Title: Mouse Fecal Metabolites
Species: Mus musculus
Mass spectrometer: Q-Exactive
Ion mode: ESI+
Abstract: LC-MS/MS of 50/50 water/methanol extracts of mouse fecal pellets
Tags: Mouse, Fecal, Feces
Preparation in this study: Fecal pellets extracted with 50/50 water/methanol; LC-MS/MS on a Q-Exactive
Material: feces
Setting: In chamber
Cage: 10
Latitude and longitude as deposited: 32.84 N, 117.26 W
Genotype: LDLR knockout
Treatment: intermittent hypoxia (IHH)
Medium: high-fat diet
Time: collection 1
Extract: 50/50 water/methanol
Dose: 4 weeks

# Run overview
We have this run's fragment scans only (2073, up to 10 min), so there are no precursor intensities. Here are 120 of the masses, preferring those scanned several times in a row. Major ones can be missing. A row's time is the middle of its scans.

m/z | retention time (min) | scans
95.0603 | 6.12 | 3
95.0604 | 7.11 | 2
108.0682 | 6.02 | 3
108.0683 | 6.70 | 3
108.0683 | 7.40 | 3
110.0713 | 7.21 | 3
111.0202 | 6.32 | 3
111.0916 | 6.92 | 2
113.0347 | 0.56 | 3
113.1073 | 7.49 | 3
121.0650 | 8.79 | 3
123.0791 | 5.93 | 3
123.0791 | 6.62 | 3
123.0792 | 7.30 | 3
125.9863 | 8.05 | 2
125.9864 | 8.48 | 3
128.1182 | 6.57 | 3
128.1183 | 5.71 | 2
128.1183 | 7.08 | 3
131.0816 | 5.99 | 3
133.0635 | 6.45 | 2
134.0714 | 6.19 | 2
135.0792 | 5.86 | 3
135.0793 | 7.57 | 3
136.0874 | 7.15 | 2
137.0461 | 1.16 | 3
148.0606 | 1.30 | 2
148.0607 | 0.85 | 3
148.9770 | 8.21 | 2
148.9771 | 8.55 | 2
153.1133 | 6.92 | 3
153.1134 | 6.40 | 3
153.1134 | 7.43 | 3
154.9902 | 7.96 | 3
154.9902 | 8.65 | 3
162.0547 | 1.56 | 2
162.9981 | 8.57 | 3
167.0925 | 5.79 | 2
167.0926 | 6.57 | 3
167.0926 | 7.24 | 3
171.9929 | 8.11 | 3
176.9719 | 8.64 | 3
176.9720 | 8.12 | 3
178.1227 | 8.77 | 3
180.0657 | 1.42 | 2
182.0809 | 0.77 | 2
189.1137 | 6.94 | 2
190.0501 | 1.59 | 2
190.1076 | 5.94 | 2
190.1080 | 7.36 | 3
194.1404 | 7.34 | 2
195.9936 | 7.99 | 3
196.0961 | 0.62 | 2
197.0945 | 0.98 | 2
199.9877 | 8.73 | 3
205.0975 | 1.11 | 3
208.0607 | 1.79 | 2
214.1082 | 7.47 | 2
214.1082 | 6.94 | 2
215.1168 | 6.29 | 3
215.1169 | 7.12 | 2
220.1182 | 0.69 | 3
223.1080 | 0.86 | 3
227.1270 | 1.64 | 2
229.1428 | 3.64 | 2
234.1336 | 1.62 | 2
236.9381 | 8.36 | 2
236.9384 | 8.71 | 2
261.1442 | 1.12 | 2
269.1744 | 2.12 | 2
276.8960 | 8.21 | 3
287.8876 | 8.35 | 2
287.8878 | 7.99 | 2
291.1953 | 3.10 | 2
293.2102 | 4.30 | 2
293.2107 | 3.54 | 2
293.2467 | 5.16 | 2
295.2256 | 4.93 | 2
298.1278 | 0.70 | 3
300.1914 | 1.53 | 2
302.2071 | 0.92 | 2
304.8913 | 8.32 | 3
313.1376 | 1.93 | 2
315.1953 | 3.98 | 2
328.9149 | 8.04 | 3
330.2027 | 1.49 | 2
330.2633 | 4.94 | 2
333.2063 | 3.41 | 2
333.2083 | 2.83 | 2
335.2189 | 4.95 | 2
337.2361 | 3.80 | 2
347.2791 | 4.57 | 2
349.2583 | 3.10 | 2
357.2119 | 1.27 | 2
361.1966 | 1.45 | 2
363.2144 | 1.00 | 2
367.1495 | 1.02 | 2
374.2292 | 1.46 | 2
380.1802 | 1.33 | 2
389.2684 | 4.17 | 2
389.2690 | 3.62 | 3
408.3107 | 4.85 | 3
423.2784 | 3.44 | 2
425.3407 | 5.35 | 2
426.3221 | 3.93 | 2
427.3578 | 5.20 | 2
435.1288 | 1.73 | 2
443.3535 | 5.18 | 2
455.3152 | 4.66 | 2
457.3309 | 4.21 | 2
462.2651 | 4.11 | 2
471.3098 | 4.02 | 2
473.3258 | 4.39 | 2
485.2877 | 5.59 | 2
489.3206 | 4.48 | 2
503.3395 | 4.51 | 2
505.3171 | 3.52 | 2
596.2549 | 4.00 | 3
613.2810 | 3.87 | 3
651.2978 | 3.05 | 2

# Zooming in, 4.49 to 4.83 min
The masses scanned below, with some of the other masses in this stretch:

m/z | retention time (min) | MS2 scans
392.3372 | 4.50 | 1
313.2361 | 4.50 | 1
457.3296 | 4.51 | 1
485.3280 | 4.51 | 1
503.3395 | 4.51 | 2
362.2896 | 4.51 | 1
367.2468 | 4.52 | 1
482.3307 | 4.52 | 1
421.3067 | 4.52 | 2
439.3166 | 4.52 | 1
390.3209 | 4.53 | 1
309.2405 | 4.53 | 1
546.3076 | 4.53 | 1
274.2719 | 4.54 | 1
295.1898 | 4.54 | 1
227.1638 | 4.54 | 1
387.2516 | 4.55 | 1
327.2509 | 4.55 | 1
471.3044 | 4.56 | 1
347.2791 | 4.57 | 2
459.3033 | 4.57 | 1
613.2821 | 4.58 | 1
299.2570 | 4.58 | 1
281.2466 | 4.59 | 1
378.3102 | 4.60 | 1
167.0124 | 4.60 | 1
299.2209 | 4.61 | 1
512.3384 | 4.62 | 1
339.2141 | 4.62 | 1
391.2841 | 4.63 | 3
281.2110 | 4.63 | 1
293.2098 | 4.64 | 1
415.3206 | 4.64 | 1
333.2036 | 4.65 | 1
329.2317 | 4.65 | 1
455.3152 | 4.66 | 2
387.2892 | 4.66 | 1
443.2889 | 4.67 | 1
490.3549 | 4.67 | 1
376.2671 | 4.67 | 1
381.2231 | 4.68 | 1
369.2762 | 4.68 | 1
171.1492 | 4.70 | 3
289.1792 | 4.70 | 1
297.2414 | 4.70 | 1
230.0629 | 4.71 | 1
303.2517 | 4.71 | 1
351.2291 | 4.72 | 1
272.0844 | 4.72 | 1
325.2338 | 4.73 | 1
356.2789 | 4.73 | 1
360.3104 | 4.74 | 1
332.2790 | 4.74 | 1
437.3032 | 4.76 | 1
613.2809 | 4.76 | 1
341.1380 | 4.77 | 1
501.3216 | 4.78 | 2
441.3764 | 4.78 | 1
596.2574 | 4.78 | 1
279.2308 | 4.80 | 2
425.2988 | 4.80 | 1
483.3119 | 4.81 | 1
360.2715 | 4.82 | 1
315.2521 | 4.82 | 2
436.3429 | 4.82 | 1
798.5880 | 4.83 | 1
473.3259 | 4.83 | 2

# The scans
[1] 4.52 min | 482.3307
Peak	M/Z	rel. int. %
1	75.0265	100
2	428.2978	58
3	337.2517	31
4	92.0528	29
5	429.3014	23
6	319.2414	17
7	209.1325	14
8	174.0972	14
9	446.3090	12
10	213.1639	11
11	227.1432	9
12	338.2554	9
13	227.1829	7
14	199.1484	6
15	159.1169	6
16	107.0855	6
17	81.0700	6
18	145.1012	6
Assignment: [M+H]+ of C27H47NO4S; a weak lead is CSCCNC(=O)CCC(C)C1CCC2C3C(O)CC4CC(O)CCC4(C)C3CC(O)C12C or something close to it. (p = 0.52). Class: Steroids and steroid derivatives.
Candidates for C27H47NO4S [M+H]+, with the chance of each: CSCCNC(=O)CCC(C)C1CCC2C3C(O)CC4CC(O)CCC4(C)C3CC(O)C12C 0.40; CSCCNC(=O)CCC(C)C1CCC2C3C(O)C(O)C4CC(O)CCC4(C)C3CCC12C 0.13; something else 0.47

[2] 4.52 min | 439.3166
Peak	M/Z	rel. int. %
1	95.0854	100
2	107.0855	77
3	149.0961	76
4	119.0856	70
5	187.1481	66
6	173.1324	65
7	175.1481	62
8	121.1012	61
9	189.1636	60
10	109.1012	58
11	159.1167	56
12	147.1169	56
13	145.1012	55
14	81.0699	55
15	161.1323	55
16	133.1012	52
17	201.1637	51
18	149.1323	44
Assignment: Tentative formulas, best first: C24H43N2O5+ 0.32. Low-mass fragments fit 173.1324 C13H17+, 119.0856 C9H11+, 109.1012 C8H13+, 107.0855 C8H11+, 95.0854 C7H11+.

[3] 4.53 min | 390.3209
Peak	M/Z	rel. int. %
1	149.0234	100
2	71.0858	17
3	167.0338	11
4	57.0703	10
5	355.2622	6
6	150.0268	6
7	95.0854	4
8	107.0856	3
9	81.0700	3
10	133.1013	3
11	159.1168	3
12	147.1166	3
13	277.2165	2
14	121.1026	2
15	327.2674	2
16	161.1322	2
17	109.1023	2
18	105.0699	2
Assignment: Composition C21H44NO5+; not identified further. A better scan would help confirm this.

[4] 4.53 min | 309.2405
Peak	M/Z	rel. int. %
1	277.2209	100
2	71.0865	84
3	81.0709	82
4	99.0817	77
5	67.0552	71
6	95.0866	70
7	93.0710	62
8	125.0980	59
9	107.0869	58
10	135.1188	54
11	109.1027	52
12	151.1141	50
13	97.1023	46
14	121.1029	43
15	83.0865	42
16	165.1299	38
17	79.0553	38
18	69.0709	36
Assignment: Composition C19H33O3+; not identified further. (p = 1.00)

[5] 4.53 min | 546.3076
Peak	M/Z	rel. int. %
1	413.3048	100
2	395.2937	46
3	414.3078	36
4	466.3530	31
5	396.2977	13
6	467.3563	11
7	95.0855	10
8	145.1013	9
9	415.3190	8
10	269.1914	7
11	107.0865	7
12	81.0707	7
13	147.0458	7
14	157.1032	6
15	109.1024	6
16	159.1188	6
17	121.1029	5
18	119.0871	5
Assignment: Ion formula probably C27H48NO8S+. A better scan would help confirm this.

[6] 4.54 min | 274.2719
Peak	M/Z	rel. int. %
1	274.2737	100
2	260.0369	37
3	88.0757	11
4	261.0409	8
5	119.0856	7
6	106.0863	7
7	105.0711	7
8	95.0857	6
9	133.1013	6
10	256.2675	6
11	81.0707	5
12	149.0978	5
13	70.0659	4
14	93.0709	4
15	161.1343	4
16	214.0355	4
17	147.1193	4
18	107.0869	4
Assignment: Composition C16H36NO2+; not identified further.

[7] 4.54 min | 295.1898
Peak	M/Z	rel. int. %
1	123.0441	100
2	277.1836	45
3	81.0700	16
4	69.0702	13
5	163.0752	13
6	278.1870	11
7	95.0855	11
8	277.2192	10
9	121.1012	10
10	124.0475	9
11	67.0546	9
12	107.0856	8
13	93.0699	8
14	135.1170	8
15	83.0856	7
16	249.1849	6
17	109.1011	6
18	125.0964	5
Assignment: Ion C17H27O4+, likely [M+H]+ of C17H26O4; structure open. (p = 0.89).
Candidates for C17H26O4 [M+H]+, with the chance of each: O=C(O)CCCCCCCCCCc1cc(O)cc(O)c1 (in silico) 0.17; 11-(3,4-dihydroxyphenyl)undecanoic acid, O=C(O)CCCCCCCCCCc1ccc(O)c(O)c1 0.08; something else 0.75

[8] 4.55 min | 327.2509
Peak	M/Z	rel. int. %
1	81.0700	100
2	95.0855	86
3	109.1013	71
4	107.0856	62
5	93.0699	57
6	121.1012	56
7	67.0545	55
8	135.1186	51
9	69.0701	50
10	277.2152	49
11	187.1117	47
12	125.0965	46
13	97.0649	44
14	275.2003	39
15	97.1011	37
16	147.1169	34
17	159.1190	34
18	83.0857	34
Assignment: Low-mass fragments fit 109.1013 C8H13+, 107.0856 C8H11+, 95.0855 C7H11+, 93.0699 C7H9+, 81.0700 C6H9+.

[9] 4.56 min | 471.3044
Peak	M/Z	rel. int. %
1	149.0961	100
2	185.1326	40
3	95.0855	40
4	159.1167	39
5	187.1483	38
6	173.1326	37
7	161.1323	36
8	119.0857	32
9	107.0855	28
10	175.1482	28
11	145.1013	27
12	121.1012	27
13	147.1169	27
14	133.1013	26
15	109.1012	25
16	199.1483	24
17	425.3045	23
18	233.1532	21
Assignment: Ion C27H44NaO5+, likely [M+Na]+ of C27H44O5; structure open. (p = 0.77) Class: Steroids and steroid derivatives. This ion alone may not settle the call.

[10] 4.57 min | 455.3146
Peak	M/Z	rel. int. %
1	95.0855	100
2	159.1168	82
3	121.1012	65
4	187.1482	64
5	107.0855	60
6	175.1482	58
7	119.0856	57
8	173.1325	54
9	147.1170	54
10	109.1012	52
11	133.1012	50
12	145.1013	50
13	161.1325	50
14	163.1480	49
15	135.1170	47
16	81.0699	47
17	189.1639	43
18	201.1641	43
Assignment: Level 3: related to the [M+H-H2O]+ ion of Asiatic Acid, CC1CCC2(C(=O)O)CCC3(C)C(=CCC4C5(C)CC(O)C(O)C(C)(CO)C5CCC43C)C2C1C, with -CH4 (-16.0313 Da). That gives C29H43O4+. The scaffold is a hypothesis.

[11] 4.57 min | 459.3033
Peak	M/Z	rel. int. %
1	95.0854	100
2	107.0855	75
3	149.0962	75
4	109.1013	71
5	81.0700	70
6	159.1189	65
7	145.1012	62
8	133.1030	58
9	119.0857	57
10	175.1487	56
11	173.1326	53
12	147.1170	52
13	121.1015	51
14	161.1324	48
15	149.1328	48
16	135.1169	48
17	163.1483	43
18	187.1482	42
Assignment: Ion C26H44NaO5+, likely [M+Na]+ of C26H44O5; structure open. This ion alone may not settle the call. (p = 0.80)

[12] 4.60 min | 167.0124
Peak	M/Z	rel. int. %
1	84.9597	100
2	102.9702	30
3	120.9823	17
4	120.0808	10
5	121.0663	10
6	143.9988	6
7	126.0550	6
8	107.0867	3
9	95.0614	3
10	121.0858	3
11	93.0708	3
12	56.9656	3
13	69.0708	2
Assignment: Reads as inorganic or metal-containing ion. (p = 0.80)

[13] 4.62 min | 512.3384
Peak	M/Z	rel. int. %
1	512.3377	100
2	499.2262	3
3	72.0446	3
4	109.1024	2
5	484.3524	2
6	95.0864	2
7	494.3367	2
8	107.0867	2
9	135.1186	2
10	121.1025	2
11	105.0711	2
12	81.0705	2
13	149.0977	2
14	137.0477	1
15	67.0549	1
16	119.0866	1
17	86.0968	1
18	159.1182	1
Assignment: Ion formula probably C31H46NO5+. This ion alone may not settle the call. (p = 0.66)

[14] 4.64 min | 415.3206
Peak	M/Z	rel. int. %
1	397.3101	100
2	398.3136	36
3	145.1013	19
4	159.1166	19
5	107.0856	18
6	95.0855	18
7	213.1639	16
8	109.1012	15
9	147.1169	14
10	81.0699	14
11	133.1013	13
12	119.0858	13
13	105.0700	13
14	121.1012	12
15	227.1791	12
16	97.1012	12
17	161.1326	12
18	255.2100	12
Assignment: [M+H-2H2O]+ of C27H46O5; probably trihydroxycholestanoic acid, CC(CCCC(C)C1CCC2C3C(O)CC4CC(O)CCC4(C)C3CC(O)C12C)C(=O)O or a near isomer. (p = 0.83). Class: Steroids and steroid derivatives.
Candidates for C27H46O5 [M+H-2H2O]+, with the chance of each: trihydroxycholestanoic acid, CC(CCCC(C)C1CCC2C3C(O)CC4CC(O)CCC4(C)C3CC(O)C12C)C(=O)O 0.21; CC(CCCC(C)C1CC(O)C2C3C(O)CC4CC(O)CCC4(C)C3CCC12C)C(=O)O 0.06; CCC1C(O)C2C(CC(O)C3(C)C(C(C)CC(C)C(=O)O)CCC23)C2(C)CCC(O)CC12 0.04; something else 0.69

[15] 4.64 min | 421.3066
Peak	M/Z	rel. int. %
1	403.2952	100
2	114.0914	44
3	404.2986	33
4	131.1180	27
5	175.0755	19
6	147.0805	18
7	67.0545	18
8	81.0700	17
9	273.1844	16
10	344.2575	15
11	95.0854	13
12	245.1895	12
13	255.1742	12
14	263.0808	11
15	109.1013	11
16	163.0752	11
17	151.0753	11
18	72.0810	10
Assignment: Ion formula probably C24H41N2O4+. (p = 0.59)

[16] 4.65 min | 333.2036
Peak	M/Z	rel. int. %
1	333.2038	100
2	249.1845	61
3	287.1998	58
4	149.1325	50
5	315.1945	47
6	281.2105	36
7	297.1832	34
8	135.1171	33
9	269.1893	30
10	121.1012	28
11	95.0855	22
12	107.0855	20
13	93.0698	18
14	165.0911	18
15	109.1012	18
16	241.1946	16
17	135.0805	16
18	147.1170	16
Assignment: Ion C20H29O4+, likely [M+H]+ of C20H28O4; structure open. (p = 0.90).
Candidates for C20H28O4 [M+H]+, with the chance of each: pinusolidic acid, C=C1CCC2C(C)(C(=O)O)CCCC2(C)C1CCC1=CCOC1=O 0.26; CC1CCC2C3(C)CCCC2(OC3=O)C1(C)CCC1=CC(=O)OC1 0.07; something else 0.67

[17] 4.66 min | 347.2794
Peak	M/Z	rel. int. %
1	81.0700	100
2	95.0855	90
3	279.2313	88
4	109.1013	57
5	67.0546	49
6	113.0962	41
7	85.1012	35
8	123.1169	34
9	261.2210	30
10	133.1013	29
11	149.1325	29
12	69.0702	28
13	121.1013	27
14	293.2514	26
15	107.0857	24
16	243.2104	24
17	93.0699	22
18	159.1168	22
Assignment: Ion C19H39O5+, likely [M+H]+ of C19H38O5; structure open. (p = 0.97) Class: Fatty Acyls.

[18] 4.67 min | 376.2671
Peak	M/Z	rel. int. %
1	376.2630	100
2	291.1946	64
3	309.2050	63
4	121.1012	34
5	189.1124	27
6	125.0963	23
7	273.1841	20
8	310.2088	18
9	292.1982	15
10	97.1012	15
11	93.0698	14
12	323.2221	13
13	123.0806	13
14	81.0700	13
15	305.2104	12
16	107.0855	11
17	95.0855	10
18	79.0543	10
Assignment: Tentative formulas, best first: C19H38NO6+ 0.14. Low-mass fragments fit 107.0855 C8H11+, 97.1012 C7H13+, 95.0855 C7H11+, 93.0698 C7H9+, 81.0700 C6H9+.

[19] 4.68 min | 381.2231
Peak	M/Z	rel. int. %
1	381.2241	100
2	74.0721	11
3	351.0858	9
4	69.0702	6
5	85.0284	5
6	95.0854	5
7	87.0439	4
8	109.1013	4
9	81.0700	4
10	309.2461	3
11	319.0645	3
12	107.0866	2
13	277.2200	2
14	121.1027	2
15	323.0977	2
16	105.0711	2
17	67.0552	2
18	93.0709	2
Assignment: Low-mass fragments fit 95.0854 C7H11+, 87.0439 C4H7O2+, 85.0284 C4H5O2+, 74.0721 C2H8N3+, 69.0702 C5H9+.

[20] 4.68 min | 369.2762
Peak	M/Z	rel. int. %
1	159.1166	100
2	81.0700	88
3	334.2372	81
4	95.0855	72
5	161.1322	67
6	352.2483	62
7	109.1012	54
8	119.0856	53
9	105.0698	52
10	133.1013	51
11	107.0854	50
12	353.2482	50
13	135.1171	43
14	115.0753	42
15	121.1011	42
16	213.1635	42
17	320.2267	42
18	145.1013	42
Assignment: Tentative formulas, best first: C20H37N2O4+ 0.68. The first would be C20H36N2O4 as [M+H]+. Mass differences fit NH3 to 352.2483. Low-mass fragments fit 159.1166 C12H15+, 119.0856 C9H11+, 109.1012 C8H13+, 95.0855 C7H11+, 81.0700 C6H9+.

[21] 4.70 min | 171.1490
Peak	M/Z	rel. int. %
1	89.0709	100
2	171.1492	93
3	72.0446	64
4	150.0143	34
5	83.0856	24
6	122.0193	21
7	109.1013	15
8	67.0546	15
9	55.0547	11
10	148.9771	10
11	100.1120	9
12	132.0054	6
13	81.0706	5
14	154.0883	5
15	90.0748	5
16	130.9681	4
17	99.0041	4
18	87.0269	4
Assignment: [M+H]+ of C9H18N2O; best candidate, uncertain: 3-Cyclohexyl-1,1-dimethylurea, CN(C)C(=O)NC1CCCCC1. (p = 0.61).
Candidates for C9H18N2O [M+H]+, with the chance of each: 3-Cyclohexyl-1,1-dimethylurea, CN(C)C(=O)NC1CCCCC1 0.61; something else 0.39

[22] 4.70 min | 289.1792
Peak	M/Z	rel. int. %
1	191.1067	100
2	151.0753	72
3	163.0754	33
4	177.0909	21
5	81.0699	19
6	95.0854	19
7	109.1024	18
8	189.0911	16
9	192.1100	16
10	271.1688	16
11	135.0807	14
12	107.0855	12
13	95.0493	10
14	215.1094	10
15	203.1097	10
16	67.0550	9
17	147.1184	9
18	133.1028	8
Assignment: Ion C18H25O3+, likely [M+H]+ of C18H24O3; structure open. (p = 0.77)

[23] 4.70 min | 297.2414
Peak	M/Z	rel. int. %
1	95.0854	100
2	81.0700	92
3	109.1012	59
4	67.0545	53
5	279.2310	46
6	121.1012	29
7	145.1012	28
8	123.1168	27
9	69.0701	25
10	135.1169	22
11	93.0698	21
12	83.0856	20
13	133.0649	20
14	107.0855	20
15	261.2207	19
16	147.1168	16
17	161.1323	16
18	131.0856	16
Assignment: A weak lead: FA 18:1;O2, C18H34O4, [M+H-H2O]+. (p = 0.55)

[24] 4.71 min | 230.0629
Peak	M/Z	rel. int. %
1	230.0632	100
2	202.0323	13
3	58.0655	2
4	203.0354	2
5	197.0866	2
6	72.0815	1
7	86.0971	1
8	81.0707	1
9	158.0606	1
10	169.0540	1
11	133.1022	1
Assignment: Ion C13H12NOS+, likely [M+H]+ of C13H11NOS; structure open. (p = 0.88).
Candidates for C13H11NOS [M+H]+, with the chance of each: CCN1C(=O)c2cccc3c(S)ccc1c23 (in silico) 0.13; something else 0.87

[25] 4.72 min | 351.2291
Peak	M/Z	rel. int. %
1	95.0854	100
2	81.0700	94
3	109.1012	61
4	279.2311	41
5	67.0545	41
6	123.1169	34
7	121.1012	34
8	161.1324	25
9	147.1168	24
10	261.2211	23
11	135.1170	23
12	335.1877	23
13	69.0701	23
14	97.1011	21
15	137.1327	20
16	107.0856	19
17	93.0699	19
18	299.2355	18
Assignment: Ion formula probably C24H31O2+. May be an in-source fragment. (p = 0.67)

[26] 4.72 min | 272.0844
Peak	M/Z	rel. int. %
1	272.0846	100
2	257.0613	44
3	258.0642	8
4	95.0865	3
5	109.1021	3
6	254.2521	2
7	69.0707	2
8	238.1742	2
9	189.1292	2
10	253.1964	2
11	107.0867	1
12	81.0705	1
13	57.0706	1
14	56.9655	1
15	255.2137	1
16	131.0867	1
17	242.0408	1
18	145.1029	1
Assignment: Tentative formulas, best first: C14H14N3OS+ 0.64; C16H15ClNO+ 0.26. The first would be C14H13N3OS as [M+H]+. Low-mass fragments fit 69.0707 C5H9+.

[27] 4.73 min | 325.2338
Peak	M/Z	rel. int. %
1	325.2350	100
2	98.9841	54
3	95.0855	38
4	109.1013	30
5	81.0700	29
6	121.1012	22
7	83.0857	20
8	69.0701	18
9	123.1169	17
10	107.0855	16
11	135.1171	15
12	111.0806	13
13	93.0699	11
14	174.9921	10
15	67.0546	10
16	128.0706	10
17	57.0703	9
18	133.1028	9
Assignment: Ion C17H34NaO4+, likely [M+Na]+ of C17H34O4; structure open. (p = 0.93) Class: Fatty Acyls. This ion alone may not settle the call.

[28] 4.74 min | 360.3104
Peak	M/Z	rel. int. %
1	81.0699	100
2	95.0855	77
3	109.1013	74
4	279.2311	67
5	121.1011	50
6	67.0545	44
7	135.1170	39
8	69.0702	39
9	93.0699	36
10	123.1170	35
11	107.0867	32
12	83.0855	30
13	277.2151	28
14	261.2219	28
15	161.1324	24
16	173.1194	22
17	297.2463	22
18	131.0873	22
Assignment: Ion C20H42NO4+, likely [M+NH4]+ of C20H38O4; structure open. (p = 0.86)

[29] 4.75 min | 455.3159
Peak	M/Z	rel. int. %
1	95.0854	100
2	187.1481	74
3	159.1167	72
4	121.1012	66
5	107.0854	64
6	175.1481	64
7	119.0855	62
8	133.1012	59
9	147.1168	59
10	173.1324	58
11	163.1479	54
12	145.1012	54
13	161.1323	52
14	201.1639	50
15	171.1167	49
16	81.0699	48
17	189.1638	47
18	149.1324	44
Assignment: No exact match. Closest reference: terpestacin, CC1=CCC2(C)C(=O)C(O)=C(C(C)CO)C2CC=C(C)C(O)CCC(C)=CCC1 ([M+H-H2O]+ 385.2737), shifted by +70.0419 (+C4H6O). That gives C29H43O4+. Treat the relationship as a lead only.

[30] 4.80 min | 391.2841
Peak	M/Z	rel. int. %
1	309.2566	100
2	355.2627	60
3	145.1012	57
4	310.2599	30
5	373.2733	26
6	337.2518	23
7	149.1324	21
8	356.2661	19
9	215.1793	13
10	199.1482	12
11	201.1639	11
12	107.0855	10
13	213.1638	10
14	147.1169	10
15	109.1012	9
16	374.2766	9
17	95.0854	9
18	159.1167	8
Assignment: C24H38O4, seen as [M+H]+. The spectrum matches 12-Ketolithocholic acid, O=C(O)CCC(C)C1CCC2C3CCC4CC(O)CCC4(C)C3CC(=O)C12C (MSI level 2). A positional isomer or stereoisomer could give the same spectrum. (Lipids and lipid-like molecules > Steroids and steroid derivatives)

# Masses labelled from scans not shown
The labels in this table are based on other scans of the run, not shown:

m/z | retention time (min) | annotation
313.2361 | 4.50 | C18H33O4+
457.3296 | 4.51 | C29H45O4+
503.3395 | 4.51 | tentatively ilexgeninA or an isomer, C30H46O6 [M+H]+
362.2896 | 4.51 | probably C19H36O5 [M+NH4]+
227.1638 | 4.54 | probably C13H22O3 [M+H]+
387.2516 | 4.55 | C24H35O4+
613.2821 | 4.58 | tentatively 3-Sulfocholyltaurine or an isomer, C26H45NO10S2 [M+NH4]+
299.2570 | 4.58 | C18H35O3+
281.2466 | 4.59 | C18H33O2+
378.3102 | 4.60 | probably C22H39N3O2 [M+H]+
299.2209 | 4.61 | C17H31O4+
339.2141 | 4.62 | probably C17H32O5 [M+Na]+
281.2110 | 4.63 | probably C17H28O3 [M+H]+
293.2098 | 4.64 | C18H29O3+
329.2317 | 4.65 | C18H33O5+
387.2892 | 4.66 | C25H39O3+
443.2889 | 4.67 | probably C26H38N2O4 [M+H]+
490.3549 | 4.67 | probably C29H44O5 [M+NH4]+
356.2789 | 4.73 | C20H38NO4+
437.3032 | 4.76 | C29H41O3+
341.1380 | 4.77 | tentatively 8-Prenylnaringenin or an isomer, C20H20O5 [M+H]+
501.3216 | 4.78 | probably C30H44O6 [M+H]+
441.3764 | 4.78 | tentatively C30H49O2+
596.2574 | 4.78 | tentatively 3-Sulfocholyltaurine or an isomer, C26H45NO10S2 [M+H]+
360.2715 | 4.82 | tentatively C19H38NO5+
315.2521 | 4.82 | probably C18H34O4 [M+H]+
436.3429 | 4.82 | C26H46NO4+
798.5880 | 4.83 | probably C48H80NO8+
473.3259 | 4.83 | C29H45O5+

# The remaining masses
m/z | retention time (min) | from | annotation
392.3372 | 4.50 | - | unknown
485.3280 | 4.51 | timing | probably [M+H-H2O]+ of the molecule that gives 503.3395 (tentatively ilexgeninA or an isomer)
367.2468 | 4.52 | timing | probably [M+Na]+ of the molecule that gives 362.2896 (C19H36O5)
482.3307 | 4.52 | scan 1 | tentatively CSCCNC(=O)CCC(C)C1CCC2C3C(O)CC4CC(O)CCC4(C)C3CC(O)C12C or an isomer, C27H47NO4S [M+H]+
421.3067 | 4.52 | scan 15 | tentatively C24H41N2O4+
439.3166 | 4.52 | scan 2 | unknown
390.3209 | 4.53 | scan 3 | probably C21H44NO5+
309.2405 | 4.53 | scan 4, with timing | probably [M+H-2H2O]+ of the molecule that gives 362.2896 (C19H36O5)
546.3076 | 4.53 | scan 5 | tentatively C27H48NO8S+
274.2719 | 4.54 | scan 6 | probably C16H36NO2+
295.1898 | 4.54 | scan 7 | probably C17H26O4 [M+H]+
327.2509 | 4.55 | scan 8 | unknown
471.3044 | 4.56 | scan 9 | probably C27H44O5 [M+Na]+
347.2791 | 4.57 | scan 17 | probably C19H38O5 [M+H]+
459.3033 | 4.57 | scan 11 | probably C26H44O5 [M+Na]+
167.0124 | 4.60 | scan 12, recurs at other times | probably an inorganic or metal-containing ion (perhaps background, or a peak's tail)
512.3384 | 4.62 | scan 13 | tentatively C31H46NO5+
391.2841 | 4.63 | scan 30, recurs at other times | putatively 12-Ketolithocholic acid, C24H38O4 [M+H]+ (perhaps background, or a peak's tail)
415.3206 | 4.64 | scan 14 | likely trihydroxycholestanoic acid or an isomer, C27H46O5 [M+H-2H2O]+
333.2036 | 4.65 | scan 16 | probably C20H28O4 [M+H]+
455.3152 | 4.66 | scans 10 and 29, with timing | probably [M+H-H2O]+ of the molecule that gives 490.3549 (C29H44O5)
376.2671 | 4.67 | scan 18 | unknown
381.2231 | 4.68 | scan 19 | unknown
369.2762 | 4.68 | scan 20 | unknown
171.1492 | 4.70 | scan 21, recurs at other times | tentatively 3-Cyclohexyl-1,1-dimethylurea, C9H18N2O [M+H]+ (perhaps background, or a peak's tail)
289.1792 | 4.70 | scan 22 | probably C18H24O3 [M+H]+
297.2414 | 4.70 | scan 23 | tentatively FA 18:1;O2, C18H34O4 [M+H-H2O]+
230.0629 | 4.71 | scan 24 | probably C13H11NOS [M+H]+
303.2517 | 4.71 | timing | probably [M+H]+ of the molecule that gives 325.2338 (C17H34O4)
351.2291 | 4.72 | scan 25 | tentatively C24H31O2+
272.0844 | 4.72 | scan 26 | unknown
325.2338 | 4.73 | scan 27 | probably C17H34O4 [M+Na]+
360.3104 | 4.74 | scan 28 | probably C20H38O4 [M+NH4]+
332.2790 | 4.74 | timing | probably [M+NH4]+ of the molecule that gives 297.2414 (tentatively FA 18:1;O2)
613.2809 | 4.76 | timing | probably [M+NH4]+ of the molecule that gives 596.2574 (tentatively 3-Sulfocholyltaurine or an isomer)
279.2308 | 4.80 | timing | probably [M+H-2H2O]+ of the molecule that gives 315.2521 (C18H34O4)
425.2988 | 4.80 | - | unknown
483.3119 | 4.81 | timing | probably [M+H-H2O]+ of the molecule that gives 501.3216 (C30H44O6)

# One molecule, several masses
- At 4.51 min, 2 masses probably come from one molecule, tentatively ilexgeninA or an isomer (C30H46O6): 503.3395 [M+H]+ and 485.3280 [M+H-H2O]+.
- At 4.51 min, 3 masses probably come from one molecule, C19H36O5: 362.2896 [M+NH4]+, 367.2468 [M+Na]+ and 309.2405 [M+H-2H2O]+.
- At 4.67 min, 2 masses probably come from one molecule, C29H44O5: 490.3549 [M+NH4]+ and 455.3152 [M+H-H2O]+.
- At 4.70 min, 2 masses probably come from one molecule, tentatively FA 18:1;O2 (C18H34O4): 297.2414 [M+H-H2O]+ and 332.2790 [M+NH4]+.
- At 4.73 min, 2 masses probably come from one molecule, C17H34O4: 325.2338 [M+Na]+ and 303.2517 [M+H]+.
- At 4.78 min, 2 masses probably come from one molecule, C30H44O6: 501.3216 [M+H]+ and 483.3119 [M+H-H2O]+.
- At 4.78 min, 2 masses probably come from one molecule, tentatively 3-Sulfocholyltaurine or an isomer (C26H45NO10S2): 596.2574 [M+H]+ and 613.2809 [M+NH4]+.
- At 4.82 min, 2 masses probably come from one molecule, C18H34O4: 315.2521 [M+H]+ and 279.2308 [M+H-2H2O]+.